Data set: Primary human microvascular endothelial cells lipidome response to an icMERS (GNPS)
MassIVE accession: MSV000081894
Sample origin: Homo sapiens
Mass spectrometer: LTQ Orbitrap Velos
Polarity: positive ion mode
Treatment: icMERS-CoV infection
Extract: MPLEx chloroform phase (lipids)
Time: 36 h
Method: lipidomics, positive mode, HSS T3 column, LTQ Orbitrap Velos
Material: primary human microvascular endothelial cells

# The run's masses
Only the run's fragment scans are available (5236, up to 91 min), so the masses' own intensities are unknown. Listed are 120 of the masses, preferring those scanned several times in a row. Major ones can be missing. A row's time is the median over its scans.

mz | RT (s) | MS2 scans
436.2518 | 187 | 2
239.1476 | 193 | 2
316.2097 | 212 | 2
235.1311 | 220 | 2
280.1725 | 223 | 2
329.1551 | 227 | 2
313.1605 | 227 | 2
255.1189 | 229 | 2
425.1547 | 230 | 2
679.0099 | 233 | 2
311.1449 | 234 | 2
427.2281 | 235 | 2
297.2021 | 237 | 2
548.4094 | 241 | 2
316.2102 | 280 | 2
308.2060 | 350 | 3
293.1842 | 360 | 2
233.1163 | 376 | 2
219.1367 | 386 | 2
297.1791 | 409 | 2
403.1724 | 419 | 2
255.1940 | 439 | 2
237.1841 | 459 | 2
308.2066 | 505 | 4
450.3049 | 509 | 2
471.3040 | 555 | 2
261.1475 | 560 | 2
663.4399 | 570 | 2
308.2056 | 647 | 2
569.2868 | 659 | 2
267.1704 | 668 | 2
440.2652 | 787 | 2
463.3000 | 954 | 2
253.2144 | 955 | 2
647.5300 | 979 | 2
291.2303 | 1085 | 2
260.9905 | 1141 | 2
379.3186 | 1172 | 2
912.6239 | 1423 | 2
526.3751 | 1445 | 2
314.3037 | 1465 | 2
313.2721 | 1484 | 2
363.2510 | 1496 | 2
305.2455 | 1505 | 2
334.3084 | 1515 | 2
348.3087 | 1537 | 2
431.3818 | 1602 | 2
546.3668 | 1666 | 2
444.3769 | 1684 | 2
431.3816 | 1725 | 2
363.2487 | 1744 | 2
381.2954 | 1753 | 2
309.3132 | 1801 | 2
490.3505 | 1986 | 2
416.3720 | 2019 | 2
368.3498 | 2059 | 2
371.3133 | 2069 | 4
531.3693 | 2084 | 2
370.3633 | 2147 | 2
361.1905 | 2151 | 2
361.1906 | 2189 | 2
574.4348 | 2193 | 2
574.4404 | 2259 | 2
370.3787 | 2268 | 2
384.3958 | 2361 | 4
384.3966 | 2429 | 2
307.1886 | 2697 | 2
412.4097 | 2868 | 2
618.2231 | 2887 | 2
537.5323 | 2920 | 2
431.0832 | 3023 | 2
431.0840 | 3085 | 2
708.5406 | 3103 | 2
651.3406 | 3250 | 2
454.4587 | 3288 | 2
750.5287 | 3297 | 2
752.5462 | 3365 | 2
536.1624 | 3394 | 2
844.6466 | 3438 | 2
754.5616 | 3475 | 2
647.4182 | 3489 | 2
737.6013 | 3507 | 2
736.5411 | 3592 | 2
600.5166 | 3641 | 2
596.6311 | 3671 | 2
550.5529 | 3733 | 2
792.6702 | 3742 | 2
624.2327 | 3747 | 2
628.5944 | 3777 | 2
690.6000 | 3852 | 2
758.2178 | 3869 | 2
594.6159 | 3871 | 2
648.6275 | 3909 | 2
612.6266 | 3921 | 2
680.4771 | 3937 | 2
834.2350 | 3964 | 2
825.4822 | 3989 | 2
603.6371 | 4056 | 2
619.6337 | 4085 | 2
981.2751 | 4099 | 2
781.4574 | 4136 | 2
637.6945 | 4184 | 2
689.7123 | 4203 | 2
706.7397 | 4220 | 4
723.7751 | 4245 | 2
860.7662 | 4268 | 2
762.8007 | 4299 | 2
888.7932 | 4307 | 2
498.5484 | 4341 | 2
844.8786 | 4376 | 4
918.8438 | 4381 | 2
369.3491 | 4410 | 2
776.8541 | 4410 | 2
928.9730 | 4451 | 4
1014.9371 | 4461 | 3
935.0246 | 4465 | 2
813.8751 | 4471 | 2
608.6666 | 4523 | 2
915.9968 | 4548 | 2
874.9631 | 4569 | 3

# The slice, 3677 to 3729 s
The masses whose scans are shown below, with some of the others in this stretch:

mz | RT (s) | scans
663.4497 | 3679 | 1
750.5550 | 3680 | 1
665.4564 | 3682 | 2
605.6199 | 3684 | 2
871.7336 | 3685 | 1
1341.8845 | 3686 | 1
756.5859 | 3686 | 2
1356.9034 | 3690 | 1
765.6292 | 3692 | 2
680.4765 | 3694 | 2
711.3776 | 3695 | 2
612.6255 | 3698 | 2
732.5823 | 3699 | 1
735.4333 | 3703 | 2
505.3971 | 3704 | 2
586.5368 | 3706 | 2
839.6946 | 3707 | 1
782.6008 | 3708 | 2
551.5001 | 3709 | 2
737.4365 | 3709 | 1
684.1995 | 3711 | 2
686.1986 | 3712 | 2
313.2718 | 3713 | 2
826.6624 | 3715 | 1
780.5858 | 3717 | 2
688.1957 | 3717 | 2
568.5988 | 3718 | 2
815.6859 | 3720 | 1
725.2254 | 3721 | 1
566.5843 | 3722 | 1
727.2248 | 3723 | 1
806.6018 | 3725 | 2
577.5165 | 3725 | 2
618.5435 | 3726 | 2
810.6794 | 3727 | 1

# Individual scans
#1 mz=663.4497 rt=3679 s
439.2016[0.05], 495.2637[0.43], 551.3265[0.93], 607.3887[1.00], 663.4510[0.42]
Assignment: Losses from the precursor: C4H8 to 607.3887. Assigned ions: 607.3887 C38H56O4P+, 551.3265 C34H48O4P+, 495.2637 C30H40O4P+, 439.2016 C26H32O4P+. [M+H]+ of C42H63O4P, probably Tris(2,4-di-tert-butylphenyl)phosphate, CC(C)(C)c1ccc(OP(=O)(Oc2ccc(C(C)(C)C)cc2C(C)(C)C)Oc2ccc(C(C)(C)C)cc2C(C)(C)C)c(C(C)(C)C)c1. Class: Organic phosphoric acids and derivatives.
Structure candidates for C42H63O4P [M+H]+, most likely first:
  Tris(2,4-di-tert-butylphenyl)phosphate, CC(C)(C)c1ccc(OP(=O)(Oc2ccc(C(C)(C)C)cc2C(C)(C)C)Oc2ccc(C(C)(C)C)cc2C(C)(C)C)c(C(C)(C)C)c1: 77%
  other: 23%

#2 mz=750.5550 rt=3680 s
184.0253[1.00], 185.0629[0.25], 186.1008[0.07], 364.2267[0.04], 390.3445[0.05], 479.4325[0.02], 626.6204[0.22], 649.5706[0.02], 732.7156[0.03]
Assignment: Tentative composition C40H81NO9P+. A better scan would help confirm this.

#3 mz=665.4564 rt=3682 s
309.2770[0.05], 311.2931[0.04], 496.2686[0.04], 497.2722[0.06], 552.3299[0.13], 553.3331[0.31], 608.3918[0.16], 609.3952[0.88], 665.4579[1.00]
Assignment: Losses from the precursor: C4H8 to 609.3952. Tentative composition C42H64O4P+. The selected precursor is its M+2 isotope peak.

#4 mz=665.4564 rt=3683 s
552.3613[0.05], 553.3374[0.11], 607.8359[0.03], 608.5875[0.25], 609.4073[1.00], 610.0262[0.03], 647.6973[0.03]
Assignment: [M+H]+ of C42H63O4P; best candidate, uncertain: Tris(2,4-di-tert-butylphenyl)phosphate, CC(C)(C)c1ccc(OP(=O)(Oc2ccc(C(C)(C)C)cc2C(C)(C)C)Oc2ccc(C(C)(C)C)cc2C(C)(C)C)c(C(C)(C)C)c1. The selected precursor is its M+2 isotope peak.

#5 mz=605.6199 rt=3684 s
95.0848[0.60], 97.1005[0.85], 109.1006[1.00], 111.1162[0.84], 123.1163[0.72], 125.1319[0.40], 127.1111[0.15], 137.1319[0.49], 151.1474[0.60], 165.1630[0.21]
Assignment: Likely formula C41H80O2 ([M+H]+, ion C41H81O2+).

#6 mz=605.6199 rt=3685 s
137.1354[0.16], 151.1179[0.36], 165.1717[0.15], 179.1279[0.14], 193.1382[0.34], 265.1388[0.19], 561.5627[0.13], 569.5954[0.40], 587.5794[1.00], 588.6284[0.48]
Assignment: Tentative composition C41H81O2+. A better scan would help confirm this. Much of the strong signal is not assigned to this ion.

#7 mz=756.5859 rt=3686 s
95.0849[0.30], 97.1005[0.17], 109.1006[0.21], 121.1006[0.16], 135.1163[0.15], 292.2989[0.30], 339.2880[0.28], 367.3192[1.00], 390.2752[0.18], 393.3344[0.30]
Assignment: Fragments: 393.3344 C25H45O3+, 367.3192 C23H43O3+, 292.2989 C20H38N+, 95.0849 C7H11+. Ion formula C43H83NO7P+; adduct and structure open. Class: Glycerophospholipids.

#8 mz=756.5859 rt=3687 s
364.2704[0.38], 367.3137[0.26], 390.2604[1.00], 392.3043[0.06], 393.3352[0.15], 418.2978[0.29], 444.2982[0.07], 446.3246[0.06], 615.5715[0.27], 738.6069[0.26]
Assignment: [M+H]+ of PE O-38:3, C43H82NO7P.

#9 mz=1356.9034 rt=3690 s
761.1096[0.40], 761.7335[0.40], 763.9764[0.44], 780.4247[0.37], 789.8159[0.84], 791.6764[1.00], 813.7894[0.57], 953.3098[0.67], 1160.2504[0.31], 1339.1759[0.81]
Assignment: Tentative composition C68H130N3O23+. This ion alone may not settle the call. Much of the strong signal is not assigned to this ion.

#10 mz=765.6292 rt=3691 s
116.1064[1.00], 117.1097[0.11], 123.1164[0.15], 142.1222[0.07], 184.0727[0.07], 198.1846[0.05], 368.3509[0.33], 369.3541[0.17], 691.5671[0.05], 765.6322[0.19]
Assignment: Low-mass fragments fit 142.1222 C8H16NO+, 123.1164 C9H15+. No confident formula. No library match.

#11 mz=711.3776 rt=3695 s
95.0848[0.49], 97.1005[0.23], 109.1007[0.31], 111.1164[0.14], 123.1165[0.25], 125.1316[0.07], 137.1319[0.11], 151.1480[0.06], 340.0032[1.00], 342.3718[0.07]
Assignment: Low-mass fragments fit 123.1165 C9H15+, 111.1164 C8H15+, 109.1007 C8H13+, 97.1005 C7H13+, 95.0848 C7H11+. No confident formula. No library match.

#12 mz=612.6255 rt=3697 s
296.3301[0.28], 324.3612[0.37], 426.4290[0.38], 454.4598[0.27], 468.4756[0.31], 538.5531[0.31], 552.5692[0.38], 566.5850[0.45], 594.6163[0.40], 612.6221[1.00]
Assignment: Assigned product ions: 594.6163 C39H80NO2+, 566.5850 C37H76NO2+. Level 4: C39H81NO3 | [M+H]+.

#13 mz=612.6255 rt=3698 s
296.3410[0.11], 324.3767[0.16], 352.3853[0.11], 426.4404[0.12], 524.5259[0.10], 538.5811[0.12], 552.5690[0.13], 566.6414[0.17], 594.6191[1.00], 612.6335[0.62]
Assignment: Ranked ion formulas (unconfirmed): C39H82NO3+, score 0.16. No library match.

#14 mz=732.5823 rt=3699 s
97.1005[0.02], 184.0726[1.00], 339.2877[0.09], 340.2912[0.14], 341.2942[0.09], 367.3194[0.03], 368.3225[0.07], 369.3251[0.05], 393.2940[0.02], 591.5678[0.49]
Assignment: Losses from the precursor: C2H8NO4P to 591.5678. Tentative composition C41H83NO7P+. Class: Glycerophospholipids.

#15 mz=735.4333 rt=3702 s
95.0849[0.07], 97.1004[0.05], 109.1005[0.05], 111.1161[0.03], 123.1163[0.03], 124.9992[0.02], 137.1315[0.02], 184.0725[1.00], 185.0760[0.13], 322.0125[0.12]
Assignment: Low-mass fragments fit 97.1004 C7H13+, 95.0849 C7H11+. No confident formula. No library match.

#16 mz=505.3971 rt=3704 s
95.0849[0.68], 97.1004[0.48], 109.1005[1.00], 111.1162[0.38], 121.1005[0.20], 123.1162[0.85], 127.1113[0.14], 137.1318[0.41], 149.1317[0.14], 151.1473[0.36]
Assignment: Low-mass fragments fit 137.1318 C10H17+, 123.1162 C9H15+, 109.1005 C8H13+, 97.1004 C7H13+, 95.0849 C7H11+. Ranked ion formulas (unconfirmed): C30H53N2O4+, score 0.86. Top candidate: [M+H]+ of C30H52N2O4. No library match.

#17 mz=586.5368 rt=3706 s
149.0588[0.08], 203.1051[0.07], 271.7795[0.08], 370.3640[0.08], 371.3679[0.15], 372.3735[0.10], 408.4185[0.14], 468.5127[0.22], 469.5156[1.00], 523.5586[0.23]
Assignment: Tentative composition C35H72NO5+. A better scan would help confirm this.

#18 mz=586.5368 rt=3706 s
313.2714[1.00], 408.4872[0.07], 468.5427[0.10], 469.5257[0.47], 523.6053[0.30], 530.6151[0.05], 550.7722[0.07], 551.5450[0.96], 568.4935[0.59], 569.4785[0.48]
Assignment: Tentative composition C35H72NO5+.

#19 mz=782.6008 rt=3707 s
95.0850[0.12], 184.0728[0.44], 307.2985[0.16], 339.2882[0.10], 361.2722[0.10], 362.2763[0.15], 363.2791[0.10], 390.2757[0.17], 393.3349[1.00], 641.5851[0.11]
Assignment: Ion formula C45H85NO7P+; adduct and structure open.

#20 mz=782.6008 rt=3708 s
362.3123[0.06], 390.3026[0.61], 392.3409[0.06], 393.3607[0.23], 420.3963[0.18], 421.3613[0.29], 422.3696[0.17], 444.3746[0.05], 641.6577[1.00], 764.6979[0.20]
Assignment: Tentative composition C45H85NO7P+.

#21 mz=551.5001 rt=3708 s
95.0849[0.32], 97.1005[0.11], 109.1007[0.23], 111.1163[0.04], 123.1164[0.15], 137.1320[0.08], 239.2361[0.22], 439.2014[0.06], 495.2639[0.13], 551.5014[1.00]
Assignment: Assigned ions: 239.2361 C16H31O+, 109.1007 C8H13+, 95.0849 C7H11+. Ion formula C35H67O4+; adduct and structure open. Class: Glycerolipids.

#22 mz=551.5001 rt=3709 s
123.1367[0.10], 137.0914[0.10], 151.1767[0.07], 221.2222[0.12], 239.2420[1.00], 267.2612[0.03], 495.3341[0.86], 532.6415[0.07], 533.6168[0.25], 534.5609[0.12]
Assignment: Ion formula C35H67O4+; adduct and structure open. A better scan would help confirm this.

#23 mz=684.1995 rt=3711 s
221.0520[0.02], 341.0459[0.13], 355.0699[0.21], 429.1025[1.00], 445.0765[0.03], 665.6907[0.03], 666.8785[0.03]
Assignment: Likely siloxane background ion. A better scan would help confirm this.

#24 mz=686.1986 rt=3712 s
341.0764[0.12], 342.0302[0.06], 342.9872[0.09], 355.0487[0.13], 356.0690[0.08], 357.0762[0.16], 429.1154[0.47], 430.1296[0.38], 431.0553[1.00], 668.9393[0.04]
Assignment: Likely siloxane background ion. A better scan would help confirm this.

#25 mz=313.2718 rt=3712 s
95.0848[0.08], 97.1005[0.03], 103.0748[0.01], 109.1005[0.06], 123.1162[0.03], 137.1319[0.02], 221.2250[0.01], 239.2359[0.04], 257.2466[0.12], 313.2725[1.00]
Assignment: Ion formula C19H37O3+; adduct and structure open.

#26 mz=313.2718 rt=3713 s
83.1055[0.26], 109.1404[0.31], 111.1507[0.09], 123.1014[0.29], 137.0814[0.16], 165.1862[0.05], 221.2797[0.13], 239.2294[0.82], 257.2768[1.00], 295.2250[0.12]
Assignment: Ion formula C19H37O3+; adduct and structure open. A better scan would help confirm this.

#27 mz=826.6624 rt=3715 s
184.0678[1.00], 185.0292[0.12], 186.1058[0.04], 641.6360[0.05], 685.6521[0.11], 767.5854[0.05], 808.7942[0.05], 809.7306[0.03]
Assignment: Tentative composition C48H93NO7P+. Much of the strong signal is not assigned to this ion.

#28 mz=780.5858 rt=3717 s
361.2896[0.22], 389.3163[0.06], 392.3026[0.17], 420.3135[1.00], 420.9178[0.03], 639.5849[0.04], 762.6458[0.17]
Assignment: Tentative composition C45H83NO7P+.

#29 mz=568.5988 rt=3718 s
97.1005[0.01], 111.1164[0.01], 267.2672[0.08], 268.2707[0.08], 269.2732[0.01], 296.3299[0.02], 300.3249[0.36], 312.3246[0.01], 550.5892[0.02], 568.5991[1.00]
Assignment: Ion C37H78NO2+; neutral C37H77NO2, RDBE 0; structure open.

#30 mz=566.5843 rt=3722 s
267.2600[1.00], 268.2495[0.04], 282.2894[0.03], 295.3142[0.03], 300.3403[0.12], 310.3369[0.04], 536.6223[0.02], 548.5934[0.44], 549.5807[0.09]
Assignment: Tentative composition C37H76NO2+.

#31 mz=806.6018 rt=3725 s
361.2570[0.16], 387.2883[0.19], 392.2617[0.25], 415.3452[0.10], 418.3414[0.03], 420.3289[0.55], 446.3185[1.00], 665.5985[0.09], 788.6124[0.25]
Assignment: Tentative composition C47H85NO7P+.

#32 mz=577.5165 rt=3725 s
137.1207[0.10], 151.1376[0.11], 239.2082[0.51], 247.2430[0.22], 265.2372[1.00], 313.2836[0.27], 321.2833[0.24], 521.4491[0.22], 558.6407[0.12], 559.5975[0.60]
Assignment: Ion formula C37H69O4+; adduct and structure open. A better scan would help confirm this.

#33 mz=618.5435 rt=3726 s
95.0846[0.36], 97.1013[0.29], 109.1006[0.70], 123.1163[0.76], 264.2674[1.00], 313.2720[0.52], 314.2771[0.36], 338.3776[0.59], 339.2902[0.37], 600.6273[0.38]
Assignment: Tentative composition C39H72NO4+.

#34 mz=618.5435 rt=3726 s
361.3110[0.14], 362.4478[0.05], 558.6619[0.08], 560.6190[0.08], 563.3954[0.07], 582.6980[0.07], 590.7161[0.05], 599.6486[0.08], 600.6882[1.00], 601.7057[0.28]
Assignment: Likely inorganic or metal-containing ion.

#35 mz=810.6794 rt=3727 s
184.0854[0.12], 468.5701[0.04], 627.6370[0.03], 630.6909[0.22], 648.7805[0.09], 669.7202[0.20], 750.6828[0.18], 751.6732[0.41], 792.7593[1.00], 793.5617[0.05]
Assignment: Tentative composition C48H92NO8+. A better scan would help confirm this. Much of the strong signal is not assigned to this ion.

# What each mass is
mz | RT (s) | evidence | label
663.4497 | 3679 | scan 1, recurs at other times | likely Tris(2,4-di-tert-butylphenyl)phosphate, C42H63O4P [M+H]+, usually a lab contaminant (perhaps background, or a peak's tail)
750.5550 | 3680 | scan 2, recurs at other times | tentatively C40H81NO9P+ (perhaps background, or a peak's tail)
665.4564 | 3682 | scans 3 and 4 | perhaps an isotope peak of C42H64O4P+
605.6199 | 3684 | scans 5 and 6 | probably C41H80O2 [M+H]+
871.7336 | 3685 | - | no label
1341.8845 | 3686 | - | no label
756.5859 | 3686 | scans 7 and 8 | PE O-38:3, C43H82NO7P [M+H]+
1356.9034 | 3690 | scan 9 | tentatively C68H130N3O23+ (the spectrum may be mixed)
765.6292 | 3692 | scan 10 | no label
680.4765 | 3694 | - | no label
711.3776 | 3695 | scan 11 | no label
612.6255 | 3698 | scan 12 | probably C39H81NO3 [M+H]+
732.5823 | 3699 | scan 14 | tentatively C41H83NO7P+
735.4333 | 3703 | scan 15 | no label
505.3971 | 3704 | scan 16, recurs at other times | no label (perhaps background, or a peak's tail)
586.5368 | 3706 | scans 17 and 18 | tentatively C35H72NO5+
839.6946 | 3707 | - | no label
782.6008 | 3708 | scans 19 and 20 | C45H85NO7P+
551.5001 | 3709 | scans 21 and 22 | C35H67O4+
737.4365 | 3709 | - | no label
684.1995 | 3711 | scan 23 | probably a siloxane background ion
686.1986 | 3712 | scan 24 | probably a siloxane background ion
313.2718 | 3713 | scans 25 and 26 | C19H37O3+
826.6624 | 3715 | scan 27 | tentatively C48H93NO7P+ (the spectrum may be mixed)
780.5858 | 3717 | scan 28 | tentatively C45H83NO7P+
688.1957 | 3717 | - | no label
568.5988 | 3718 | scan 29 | C37H78NO2+
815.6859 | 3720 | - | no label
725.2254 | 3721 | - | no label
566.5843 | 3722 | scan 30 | tentatively C37H76NO2+
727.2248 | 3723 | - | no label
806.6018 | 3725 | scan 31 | tentatively C47H85NO7P+
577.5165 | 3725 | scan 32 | probably C37H69O4+
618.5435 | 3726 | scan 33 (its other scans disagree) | tentatively C39H72NO4+
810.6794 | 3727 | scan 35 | tentatively C48H92NO8+ (the spectrum may be mixed)